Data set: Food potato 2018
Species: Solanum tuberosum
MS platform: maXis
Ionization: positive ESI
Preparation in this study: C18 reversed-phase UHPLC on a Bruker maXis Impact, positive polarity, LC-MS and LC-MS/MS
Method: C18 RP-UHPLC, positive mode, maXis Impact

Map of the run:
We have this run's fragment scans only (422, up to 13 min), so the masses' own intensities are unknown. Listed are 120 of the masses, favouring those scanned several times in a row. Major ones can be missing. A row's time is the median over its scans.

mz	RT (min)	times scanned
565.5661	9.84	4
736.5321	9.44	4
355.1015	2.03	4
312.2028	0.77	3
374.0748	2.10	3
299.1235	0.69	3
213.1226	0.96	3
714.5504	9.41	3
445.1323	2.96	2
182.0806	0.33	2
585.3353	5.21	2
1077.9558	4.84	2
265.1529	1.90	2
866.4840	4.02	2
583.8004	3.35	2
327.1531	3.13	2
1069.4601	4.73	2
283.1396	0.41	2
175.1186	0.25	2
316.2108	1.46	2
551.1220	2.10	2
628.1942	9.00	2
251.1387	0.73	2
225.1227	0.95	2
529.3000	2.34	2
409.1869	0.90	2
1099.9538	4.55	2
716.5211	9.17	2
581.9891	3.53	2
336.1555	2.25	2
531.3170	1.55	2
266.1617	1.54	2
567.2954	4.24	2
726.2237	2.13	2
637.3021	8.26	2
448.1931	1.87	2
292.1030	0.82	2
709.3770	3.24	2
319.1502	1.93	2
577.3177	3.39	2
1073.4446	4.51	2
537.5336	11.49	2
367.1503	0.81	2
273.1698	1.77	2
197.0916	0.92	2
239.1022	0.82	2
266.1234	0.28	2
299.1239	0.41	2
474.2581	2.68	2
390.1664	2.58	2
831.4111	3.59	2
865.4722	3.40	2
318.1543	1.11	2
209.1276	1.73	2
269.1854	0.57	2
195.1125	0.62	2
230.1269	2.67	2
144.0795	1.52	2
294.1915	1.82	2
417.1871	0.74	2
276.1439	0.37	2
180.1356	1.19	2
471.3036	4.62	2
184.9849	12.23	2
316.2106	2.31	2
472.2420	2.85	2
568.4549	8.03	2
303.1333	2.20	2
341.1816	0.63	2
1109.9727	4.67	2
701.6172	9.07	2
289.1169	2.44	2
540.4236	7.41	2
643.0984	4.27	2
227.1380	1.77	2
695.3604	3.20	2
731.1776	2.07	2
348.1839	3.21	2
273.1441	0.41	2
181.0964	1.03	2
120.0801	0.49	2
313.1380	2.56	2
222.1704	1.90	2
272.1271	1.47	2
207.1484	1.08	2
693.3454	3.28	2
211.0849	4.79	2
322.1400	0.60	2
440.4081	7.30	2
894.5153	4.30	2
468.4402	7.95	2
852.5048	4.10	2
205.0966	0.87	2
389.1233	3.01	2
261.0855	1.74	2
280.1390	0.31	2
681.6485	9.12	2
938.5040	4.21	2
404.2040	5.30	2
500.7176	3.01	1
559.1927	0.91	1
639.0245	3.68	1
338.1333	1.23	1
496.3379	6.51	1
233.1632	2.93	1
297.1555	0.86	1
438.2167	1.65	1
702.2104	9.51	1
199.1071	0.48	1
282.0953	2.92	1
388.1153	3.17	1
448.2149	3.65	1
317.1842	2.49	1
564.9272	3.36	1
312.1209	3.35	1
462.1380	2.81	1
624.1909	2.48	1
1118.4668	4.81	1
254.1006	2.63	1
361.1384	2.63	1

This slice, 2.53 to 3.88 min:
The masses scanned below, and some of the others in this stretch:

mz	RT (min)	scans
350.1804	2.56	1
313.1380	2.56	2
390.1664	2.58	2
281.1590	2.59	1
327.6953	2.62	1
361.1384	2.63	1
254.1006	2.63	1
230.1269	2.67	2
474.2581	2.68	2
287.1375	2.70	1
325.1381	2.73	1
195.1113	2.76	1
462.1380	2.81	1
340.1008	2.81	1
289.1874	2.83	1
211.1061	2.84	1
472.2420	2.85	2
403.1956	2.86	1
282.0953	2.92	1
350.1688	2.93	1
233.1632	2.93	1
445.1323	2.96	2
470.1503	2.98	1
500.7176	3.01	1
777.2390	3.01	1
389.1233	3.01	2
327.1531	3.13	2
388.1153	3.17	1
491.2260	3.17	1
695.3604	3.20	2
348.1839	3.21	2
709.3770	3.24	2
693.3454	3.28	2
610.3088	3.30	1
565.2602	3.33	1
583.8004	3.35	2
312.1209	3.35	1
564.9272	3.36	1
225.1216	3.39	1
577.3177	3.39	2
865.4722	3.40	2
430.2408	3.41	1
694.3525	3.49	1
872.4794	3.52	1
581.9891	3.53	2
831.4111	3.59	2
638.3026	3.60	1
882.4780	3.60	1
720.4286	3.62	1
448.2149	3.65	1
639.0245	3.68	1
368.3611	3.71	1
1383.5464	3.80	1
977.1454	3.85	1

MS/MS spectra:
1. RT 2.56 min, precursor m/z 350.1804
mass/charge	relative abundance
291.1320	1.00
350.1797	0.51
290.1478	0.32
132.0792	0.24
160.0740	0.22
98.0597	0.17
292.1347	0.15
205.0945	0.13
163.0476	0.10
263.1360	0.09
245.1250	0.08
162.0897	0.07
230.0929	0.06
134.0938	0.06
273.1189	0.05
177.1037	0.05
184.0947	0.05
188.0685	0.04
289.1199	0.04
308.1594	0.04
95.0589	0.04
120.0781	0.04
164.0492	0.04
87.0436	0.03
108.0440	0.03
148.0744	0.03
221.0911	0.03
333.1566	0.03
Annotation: Likely formula C16H23N5O4 ([M+H]+, ion C16H24N5O4+). (p = 0.80).
Peaks:
- 350.1797: C16H24N5O4+ precursor
- 308.1594: C15H22N3O4+
- 291.1320: C15H19N2O4+
- 290.1478: C15H20N3O3+
- 273.1189: C15H17N2O3+
- 263.1360: C14H19N2O3+
- 230.0929: C12H12N3O2+
- 205.0945: C11H13N2O2+
- 188.0685: C11H10NO2+
- 184.0947: C9H14NO3+
- 162.0897: C10H12NO+
- 160.0740: C10H10NO+
- 134.0938: C9H12N+
- 132.0792: C9H10N+
- 98.0597: C5H8NO+

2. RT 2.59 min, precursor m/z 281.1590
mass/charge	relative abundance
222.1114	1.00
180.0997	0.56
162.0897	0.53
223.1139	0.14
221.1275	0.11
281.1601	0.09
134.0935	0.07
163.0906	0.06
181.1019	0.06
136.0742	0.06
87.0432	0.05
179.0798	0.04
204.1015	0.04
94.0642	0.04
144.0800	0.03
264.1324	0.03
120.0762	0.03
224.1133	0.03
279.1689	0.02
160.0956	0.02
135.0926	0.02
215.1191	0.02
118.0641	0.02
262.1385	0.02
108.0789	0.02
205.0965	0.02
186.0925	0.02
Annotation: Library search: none. Formula candidates: C13H21N4O3+, score 0.88. Top candidate: [M+H]+ of C13H20N4O3. Under C13H21N4O3+: fragment formulas: 222.1114 C12H16NO3+, 221.1275 C12H17N2O2+, 180.0997 C10H14NO2+, 179.0798 C9H11N2O2+, 162.0897 C10H12NO+, 136.0742 C8H10NO+, 134.0935 C9H12N+, 87.0432 C4H7O2+.

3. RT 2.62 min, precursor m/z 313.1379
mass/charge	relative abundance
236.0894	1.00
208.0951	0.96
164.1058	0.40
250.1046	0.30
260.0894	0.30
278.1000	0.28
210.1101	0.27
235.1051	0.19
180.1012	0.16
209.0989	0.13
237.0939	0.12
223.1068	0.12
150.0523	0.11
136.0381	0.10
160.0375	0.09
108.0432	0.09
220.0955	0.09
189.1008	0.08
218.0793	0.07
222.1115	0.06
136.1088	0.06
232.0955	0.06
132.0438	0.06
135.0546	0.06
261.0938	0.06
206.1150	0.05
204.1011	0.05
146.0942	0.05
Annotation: Likely formula C14H20N2O6 ([M+H]+, ion C14H21N2O6+). (p = 0.75).
Peaks:
- 278.1000: C14H16NO5+
- 260.0894: C14H14NO4+
- 250.1046: C13H16NO4+
- 236.0894: C12H14NO4+
- 235.1051: C12H15N2O3+
- 232.0955: C13H14NO3+
- 223.1068: C11H15N2O3+
- 222.1115: C12H16NO3+
- 220.0955: C12H14NO3+
- 218.0793: C12H12NO3+
- 210.1101: C11H16NO3+
- 208.0951: C11H14NO3+
- 206.1150: C12H16NO2+
- 204.1011: C12H14NO2+
- 189.1008: C11H13N2O+
- 180.1012: C10H14NO2+
- 164.1058: C10H14NO+
- 160.0375: C9H6NO2+
- 150.0523: C8H8NO2+
- 146.0942: C10H12N+
- 136.0381: C7H6NO2+
- 135.0546: C7H7N2O+
- 132.0438: C8H6NO+
- 108.0432: C6H6NO+

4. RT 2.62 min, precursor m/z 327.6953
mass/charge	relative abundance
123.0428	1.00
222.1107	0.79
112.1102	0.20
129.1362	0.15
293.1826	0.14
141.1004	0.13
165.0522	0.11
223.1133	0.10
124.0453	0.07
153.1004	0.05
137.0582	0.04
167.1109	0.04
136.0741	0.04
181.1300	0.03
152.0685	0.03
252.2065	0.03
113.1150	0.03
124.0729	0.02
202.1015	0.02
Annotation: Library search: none. No confident formula. Small ions: 112.1102 C7H14N+.

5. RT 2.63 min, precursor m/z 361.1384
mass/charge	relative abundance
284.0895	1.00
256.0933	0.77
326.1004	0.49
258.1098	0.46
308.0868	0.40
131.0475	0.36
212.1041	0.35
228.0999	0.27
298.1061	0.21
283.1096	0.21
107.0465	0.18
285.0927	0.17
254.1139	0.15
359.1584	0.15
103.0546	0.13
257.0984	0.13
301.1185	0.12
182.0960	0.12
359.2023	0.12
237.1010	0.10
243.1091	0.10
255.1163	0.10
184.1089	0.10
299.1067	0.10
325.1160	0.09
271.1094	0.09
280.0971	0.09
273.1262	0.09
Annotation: Likely formula C18H20N2O6 ([M+H]+, ion C18H21N2O6+). This scan alone may not settle the call. (p = 0.81).
Peaks:
- 326.1004: C18H16NO5+
- 325.1160: C18H17N2O4+
- 308.0868: C18H14NO4+
- 301.1185: C16H17N2O4+
- 298.1061: C17H16NO4+
- 284.0895: C16H14NO4+
- 280.0971: C17H14NO3+
- 258.1098: C15H16NO3+
- 256.0933: C15H14NO3+
- 254.1139: C16H16NO2+
- 243.1091: C14H15N2O2+
- 237.1010: C15H13N2O+
- 228.0999: C14H14NO2+
- 212.1041: C14H14NO+
- 184.1089: C13H14N+
- 182.0960: C13H12N+
- 131.0475: C9H7O+
- 107.0465: C7H7O+
- 103.0546: C8H7+

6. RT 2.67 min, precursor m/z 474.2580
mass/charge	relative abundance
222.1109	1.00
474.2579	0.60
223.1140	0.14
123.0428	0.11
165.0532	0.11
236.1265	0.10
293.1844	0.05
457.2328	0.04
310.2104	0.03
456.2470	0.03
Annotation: [M+H]+ of C25H35N3O6, probably Di-dihydrocaffeoyl spermidine, O=C(CCc1ccc(O)c(O)c1)NCCCCNCCCNC(=O)CCc1ccc(O)c(O)c1. (p = 0.80).
Ranked candidates for C25H35N3O6 [M+H]+:
- Di-dihydrocaffeoyl spermidine, O=C(CCc1ccc(O)c(O)c1)NCCCCNCCCNC(=O)CCc1ccc(O)c(O)c1, p=80%
- NCCCCN(CCCNC(=O)CCc1ccc(O)c(O)c1)C(=O)CCc1ccc(O)c(O)c1, p=6%
- NCCCNCCCCN(C(=O)CCc1ccc(O)c(O)c1)C(=O)CCc1ccc(O)c(O)c1, p=3%
- NCCCN(CCCCNC(=O)CCc1ccc(O)c(O)c1)C(=O)CCc1ccc(O)c(O)c1, p=3%
- none of these, p=8%
Peaks:
- 474.2579: C25H36N3O6+ precursor
- 236.1265: C13H18NO3+
- 222.1109: C12H16NO3+
- 165.0532: C9H9O3+
- 123.0428: C7H7O2+

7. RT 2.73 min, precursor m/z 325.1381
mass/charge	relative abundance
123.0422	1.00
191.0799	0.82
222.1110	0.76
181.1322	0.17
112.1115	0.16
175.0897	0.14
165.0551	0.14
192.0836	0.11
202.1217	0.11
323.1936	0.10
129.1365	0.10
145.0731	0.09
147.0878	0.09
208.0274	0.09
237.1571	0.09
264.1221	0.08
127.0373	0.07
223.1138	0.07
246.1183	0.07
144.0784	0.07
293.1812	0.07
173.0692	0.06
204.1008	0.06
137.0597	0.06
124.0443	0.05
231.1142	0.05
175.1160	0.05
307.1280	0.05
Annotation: Tentative composition C15H21N2O6+. (p = 0.70).
Ranked candidates for C15H20N2O6 [M+H]+:
- Quinoxalinedione + 2Methyl +, Cc1cc2[nH]c(=O)c(=O)n(CC(O)C(O)C(O)CO)c2cc1C, p=11%
- none of these, p=89%
Peaks:
- 307.1280: C15H19N2O5+
- 264.1221: C14H18NO4+
- 237.1571: C13H21N2O2+
- 222.1110: C12H16NO3+
- 204.1008: C12H14NO2+
- 202.1217: C13H16NO+
- 191.0799: C10H11N2O2+
- 181.1322: C10H17N2O+
- 173.0692: C10H9N2O+
- 145.0731: C9H9N2+
- 144.0784: C10H10N+
- 137.0597: C8H9O2+
- 129.1365: C7H17N2+
- 127.0373: C6H7O3+
- 123.0422: C7H7O2+
- 112.1115: C7H14N+

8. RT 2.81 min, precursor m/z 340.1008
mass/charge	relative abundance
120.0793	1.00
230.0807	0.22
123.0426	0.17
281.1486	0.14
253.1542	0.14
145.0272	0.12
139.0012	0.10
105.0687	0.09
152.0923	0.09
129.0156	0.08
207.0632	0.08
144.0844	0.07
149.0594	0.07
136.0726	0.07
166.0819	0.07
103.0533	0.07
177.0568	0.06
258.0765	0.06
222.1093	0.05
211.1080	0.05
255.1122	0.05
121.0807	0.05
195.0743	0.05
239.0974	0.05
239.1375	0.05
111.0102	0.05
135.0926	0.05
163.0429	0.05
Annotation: [M+H]+ of C15H17NO8; a weak lead is O=C(O)CC(O)(CC(=O)O)C(=O)NC(Cc1ccccc1)C(=O)O or something close to it. This scan alone may not settle the call. (p = 0.50).
Ranked candidates for C15H17NO8 [M+H]+:
- O=C(O)CC(O)(CC(=O)O)C(=O)NC(Cc1ccccc1)C(=O)O, p=33%
- O=C(O)CC(O)(CC(=O)NC(Cc1ccccc1)C(=O)O)C(=O)O, p=20%
- none of these, p=47%
Peaks:
- 258.0765: C14H12NO4+
- 230.0807: C13H12NO3+
- 222.1093: C12H16NO3+
- 207.0632: C11H11O4+
- 149.0594: C9H9O2+
- 145.0272: C9H5O2+
- 129.0156: C5H5O4+
- 123.0426: C7H7O2+
- 120.0793: C8H10N+
- 105.0687: C8H9+
- 103.0533: C8H7+

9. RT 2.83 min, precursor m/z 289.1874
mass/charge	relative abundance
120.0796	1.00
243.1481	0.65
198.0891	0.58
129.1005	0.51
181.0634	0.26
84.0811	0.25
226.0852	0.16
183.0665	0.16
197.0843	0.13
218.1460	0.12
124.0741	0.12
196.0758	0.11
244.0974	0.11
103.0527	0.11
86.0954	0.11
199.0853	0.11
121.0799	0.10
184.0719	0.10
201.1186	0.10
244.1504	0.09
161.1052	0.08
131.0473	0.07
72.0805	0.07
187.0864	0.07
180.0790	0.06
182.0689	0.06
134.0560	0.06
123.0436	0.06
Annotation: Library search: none. No confident formula. Small ions: 86.0954 C5H12N+, 84.0811 C5H10N+, 72.0805 C4H10N+.

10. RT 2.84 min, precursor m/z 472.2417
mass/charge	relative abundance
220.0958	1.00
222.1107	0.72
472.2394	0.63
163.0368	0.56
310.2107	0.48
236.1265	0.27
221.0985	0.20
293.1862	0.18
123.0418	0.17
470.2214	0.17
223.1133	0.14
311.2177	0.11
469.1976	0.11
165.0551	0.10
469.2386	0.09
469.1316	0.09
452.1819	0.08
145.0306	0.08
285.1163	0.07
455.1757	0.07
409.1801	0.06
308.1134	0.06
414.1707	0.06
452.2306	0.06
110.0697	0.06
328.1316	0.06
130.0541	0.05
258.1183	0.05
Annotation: [M+H]+ of C25H33N3O6; best candidate, uncertain: O=C(C=Cc1ccc(O)c(O)c1)NCCCNCCCCNC(=O)CCc1ccc(O)c(O)c1. (p = 0.59).
Ranked candidates for C25H33N3O6 [M+H]+:
- O=C(C=Cc1ccc(O)c(O)c1)NCCCNCCCCNC(=O)CCc1ccc(O)c(O)c1, p=59%
- none of these, p=41%
Peaks:
- 472.2394: C25H34N3O6+ precursor
- 328.1316: C22H18NO2+
- 236.1265: C13H18NO3+
- 222.1107: C12H16NO3+
- 220.0958: C12H14NO3+
- 163.0368: C9H7O3+
- 110.0697: C5H8N3+

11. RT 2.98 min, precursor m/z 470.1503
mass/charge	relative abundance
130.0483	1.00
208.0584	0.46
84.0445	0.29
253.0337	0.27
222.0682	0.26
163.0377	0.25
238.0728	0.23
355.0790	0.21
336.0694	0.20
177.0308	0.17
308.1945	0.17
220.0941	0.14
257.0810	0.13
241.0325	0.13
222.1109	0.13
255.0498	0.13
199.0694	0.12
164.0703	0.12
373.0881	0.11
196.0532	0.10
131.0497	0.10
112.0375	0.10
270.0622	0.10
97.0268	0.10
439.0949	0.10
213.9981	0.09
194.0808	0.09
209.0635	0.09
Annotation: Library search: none. Formula candidates: C16H29N3O11P+, score 0.10. Small ions: 84.0445 C4H6NO+.

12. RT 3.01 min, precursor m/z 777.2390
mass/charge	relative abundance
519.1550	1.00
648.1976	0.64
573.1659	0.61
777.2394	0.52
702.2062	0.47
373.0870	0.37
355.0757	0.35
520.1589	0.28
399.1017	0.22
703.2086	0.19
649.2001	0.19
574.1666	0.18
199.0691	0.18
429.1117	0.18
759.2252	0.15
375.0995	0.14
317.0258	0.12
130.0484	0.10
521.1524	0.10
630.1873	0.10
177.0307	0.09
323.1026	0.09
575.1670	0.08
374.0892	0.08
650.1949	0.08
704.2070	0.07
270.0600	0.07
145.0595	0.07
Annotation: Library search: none. No confident formula. Neutral losses: H2O to 759.2252, C2H5NO2 to 702.2062, C5H7NO3 to 648.1976.

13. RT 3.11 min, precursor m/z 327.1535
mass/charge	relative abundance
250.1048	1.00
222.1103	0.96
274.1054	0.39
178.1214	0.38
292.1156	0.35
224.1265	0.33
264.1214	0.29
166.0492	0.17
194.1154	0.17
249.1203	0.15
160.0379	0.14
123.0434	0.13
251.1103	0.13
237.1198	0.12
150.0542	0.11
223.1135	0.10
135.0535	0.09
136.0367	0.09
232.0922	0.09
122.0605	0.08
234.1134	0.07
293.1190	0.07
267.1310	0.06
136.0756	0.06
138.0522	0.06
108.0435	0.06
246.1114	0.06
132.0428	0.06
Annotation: Likely formula C15H22N2O6 ([M+H]+, ion C15H23N2O6+). (p = 0.75).
Peaks:
- 292.1156: C15H18NO5+
- 274.1054: C15H16NO4+
- 267.1310: C13H19N2O4+
- 264.1214: C14H18NO4+
- 250.1048: C13H16NO4+
- 249.1203: C13H17N2O3+
- 246.1114: C14H16NO3+
- 237.1198: C12H17N2O3+
- 224.1265: C12H18NO3+
- 222.1103: C12H16NO3+
- 194.1154: C11H16NO2+
- 178.1214: C11H16NO+
- 166.0492: C8H8NO3+
- 160.0379: C9H6NO2+
- 150.0542: C8H8NO2+
- 138.0522: C7H8NO2+
- 136.0756: C8H10NO+
- 136.0367: C7H6NO2+
- 135.0535: C7H7N2O+
- 132.0428: C8H6NO+
- 123.0434: C7H7O2+
- 122.0605: C7H8NO+
- 108.0435: C6H6NO+

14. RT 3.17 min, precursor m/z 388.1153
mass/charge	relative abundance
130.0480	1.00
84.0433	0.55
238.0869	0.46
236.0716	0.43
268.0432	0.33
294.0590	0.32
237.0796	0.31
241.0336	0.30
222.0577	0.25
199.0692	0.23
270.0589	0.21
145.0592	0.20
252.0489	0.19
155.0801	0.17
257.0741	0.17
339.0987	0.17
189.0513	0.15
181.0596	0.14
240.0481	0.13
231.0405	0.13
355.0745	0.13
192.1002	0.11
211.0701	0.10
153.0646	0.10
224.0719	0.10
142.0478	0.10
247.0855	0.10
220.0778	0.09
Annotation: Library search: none. Formula candidates: C15H22N3O7S+, score 0.11.

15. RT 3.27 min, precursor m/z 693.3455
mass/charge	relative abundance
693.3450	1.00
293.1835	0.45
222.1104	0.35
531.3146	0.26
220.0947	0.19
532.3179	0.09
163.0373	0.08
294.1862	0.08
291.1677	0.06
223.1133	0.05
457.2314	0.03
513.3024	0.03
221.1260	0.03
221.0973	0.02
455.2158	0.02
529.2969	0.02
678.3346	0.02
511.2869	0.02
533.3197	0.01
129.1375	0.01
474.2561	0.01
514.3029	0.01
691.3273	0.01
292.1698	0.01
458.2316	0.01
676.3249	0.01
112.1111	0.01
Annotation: [M+H]+ of C37H48N4O9, probably O=C(C=Cc1ccc(O)c(O)c1)NCCCN(CCCCNCCCNC(=O)CCc1ccc(O)c(O)c1)C(=O)CCc1ccc(O)c(O)c1. (p = 0.74). Likely class: Phenols.
Ranked candidates for C37H48N4O9 [M+H]+:
- O=C(C=Cc1ccc(O)c(O)c1)NCCCN(CCCCNCCCNC(=O)CCc1ccc(O)c(O)c1)C(=O)CCc1ccc(O)c(O)c1, p=74%
- none of these, p=26%
Peaks:
- 693.3450: C37H49N4O9+ precursor
- 293.1835: C16H25N2O3+
- 291.1677: C16H23N2O3+
- 222.1104: C12H16NO3+
- 221.1260: C12H17N2O2+
- 220.0947: C12H14NO3+
- 163.0373: C9H7O3+ caffeoyl acylium

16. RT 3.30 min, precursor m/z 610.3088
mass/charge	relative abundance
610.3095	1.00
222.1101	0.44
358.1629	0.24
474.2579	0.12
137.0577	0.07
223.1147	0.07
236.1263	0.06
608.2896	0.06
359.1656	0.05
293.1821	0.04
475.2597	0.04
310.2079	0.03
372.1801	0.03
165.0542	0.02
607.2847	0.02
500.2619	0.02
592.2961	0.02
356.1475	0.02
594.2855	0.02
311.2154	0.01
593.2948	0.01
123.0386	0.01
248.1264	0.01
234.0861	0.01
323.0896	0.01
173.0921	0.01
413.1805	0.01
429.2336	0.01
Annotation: Tentative composition C33H44N3O8+. (p = 0.51).
Peaks:
- 610.3095: C33H44N3O8+ precursor
- 592.2961: C33H42N3O7+
- 500.2619: C28H38NO7+
- 358.1629: C20H24NO5+
- 356.1475: C20H22NO5+
- 310.2079: C16H28N3O3+
- 293.1821: C16H25N2O3+
- 236.1263: C13H18NO3+
- 222.1101: C12H16NO3+
- 165.0542: C9H9O3+
- 137.0577: C8H9O2+

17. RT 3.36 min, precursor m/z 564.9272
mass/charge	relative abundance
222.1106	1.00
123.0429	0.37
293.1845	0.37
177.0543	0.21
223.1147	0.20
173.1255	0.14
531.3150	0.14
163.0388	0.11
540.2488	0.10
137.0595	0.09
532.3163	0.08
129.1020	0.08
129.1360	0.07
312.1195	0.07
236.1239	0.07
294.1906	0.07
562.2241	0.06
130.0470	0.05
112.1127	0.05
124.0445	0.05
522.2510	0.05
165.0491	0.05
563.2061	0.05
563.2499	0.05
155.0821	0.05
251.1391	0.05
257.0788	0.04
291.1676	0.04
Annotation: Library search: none. No confident formula. Small ions: 129.1360 C7H17N2+, 112.1127 C7H14N+.

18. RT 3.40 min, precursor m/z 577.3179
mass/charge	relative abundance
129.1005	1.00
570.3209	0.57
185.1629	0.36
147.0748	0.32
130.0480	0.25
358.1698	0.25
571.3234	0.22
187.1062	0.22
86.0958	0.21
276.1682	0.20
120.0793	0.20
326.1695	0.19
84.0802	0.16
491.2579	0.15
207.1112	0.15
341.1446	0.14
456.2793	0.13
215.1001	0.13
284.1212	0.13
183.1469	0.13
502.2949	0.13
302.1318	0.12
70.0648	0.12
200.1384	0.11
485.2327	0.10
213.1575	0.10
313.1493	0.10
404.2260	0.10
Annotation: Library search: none. No confident formula. Small ions: 86.0958 C5H12N+, 84.0802 C5H10N+, 70.0648 C4H8N+.

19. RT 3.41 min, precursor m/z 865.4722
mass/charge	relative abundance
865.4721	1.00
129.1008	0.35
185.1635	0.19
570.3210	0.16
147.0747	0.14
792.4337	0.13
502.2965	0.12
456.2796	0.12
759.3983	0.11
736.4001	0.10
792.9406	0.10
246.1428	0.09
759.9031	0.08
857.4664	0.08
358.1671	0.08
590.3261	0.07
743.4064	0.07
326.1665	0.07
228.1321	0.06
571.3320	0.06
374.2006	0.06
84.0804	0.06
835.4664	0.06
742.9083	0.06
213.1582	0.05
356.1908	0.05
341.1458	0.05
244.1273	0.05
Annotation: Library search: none. No confident formula. Small ions: 84.0804 C5H10N+.

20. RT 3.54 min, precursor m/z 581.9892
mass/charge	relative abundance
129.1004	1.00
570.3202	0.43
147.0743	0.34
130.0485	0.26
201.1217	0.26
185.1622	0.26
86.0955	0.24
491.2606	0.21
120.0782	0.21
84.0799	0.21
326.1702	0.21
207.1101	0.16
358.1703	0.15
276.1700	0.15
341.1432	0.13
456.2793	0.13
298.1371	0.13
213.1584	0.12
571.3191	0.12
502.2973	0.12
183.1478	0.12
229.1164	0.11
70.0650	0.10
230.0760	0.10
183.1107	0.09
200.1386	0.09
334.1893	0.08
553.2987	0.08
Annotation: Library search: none. No confident formula. Small ions: 86.0955 C5H12N+, 84.0799 C5H10N+, 70.0650 C4H8N+.

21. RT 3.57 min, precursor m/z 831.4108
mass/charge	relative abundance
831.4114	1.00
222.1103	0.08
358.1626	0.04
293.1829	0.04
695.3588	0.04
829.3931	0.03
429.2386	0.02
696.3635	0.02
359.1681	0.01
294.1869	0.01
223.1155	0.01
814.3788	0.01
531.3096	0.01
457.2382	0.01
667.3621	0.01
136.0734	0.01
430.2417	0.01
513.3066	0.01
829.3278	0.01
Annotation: Tentative composition C45H59N4O11+. (p = 0.61).
Peaks:
- 831.4114: C45H59N4O11+ precursor
- 814.3788: C45H56N3O11+
- 358.1626: C20H24NO5+
- 222.1103: C12H16NO3+
- 136.0734: C8H10NO+

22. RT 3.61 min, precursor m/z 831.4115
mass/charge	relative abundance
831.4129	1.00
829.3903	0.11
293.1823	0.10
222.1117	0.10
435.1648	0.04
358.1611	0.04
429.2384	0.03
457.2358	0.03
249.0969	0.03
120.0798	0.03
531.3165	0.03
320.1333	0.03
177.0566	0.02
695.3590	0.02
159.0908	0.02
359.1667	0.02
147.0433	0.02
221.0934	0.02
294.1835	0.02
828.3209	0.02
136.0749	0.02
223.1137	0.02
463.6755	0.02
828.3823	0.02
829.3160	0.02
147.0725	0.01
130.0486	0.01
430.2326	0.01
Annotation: Tentative composition C45H59N4O11+. (p = 0.61).
Peaks:
- 831.4129: C45H59N4O11+ precursor
- 222.1117: C12H16NO3+
- 221.0934: C16H13O+
- 159.0908: C10H11N2+
- 147.0433: C9H7O2+
- 136.0749: C8H10NO+
- 130.0486: C5H8NO3+
- 120.0798: C8H10N+

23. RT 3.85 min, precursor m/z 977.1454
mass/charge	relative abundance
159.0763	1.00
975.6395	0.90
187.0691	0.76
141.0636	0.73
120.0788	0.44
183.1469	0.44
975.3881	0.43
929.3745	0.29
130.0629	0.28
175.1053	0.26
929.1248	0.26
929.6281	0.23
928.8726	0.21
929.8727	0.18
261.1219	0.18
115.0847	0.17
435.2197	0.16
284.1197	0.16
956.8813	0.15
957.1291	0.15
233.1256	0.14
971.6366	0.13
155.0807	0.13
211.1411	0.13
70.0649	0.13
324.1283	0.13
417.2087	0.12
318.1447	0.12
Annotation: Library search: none. No confident formula. Neutral losses: HF to 957.1291. Small ions: 115.0847 C5H11N2O+, 70.0649 C4H8N+.

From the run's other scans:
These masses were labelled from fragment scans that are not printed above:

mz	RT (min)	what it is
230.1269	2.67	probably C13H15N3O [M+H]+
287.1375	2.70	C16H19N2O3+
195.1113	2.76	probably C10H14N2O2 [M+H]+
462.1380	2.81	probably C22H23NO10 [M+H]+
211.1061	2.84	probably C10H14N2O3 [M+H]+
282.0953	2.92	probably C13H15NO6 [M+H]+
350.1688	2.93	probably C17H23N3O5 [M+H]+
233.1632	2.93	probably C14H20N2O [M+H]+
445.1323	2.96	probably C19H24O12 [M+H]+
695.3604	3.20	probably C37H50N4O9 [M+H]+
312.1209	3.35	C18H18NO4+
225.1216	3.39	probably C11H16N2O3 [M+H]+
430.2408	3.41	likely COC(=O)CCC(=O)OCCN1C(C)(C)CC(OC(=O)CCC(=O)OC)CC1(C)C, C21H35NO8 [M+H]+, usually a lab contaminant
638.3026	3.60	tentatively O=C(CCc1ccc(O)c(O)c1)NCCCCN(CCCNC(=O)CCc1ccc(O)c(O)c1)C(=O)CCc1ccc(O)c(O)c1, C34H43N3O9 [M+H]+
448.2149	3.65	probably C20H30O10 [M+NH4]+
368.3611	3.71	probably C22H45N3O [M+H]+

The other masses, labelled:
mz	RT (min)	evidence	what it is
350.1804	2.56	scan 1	probably C16H23N5O4 [M+H]+
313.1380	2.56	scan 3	probably C14H20N2O6 [M+H]+
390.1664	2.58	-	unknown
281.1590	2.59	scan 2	unknown
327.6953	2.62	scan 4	unknown
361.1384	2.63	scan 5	probably C18H20N2O6 [M+H]+
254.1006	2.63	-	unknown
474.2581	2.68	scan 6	likely Di-dihydrocaffeoyl spermidine, C25H35N3O6 [M+H]+
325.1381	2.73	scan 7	tentatively C15H21N2O6+
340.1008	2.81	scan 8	tentatively O=C(O)CC(O)(CC(=O)O)C(=O)NC(Cc1ccccc1)C(=O)O or an isomer, C15H17NO8 [M+H]+
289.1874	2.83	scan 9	unknown
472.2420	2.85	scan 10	tentatively O=C(C=Cc1ccc(O)c(O)c1)NCCCNCCCCNC(=O)CCc1ccc(O)c(O)c1, C25H33N3O6 [M+H]+
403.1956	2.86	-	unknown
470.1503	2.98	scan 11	unknown
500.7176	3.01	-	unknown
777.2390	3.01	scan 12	unknown
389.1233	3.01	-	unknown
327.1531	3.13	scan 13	probably C15H22N2O6 [M+H]+
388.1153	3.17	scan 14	unknown
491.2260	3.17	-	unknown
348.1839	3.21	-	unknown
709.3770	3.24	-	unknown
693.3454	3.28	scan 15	likely O=C(C=Cc1ccc(O)c(O)c1)NCCCN(CCCCNCCCNC(=O)CCc1ccc(O)c(O)c1)C(=O)CCc1ccc(O)c(O)c1, C37H48N4O9 [M+H]+
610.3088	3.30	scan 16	tentatively C33H44N3O8+
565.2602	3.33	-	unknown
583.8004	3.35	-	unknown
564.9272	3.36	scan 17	unknown
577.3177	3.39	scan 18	unknown
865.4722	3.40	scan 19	unknown
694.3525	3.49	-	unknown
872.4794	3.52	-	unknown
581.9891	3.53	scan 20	unknown
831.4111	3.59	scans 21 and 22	tentatively C45H59N4O11+
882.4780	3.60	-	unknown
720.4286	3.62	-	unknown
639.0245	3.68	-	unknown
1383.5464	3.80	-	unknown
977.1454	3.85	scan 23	unknown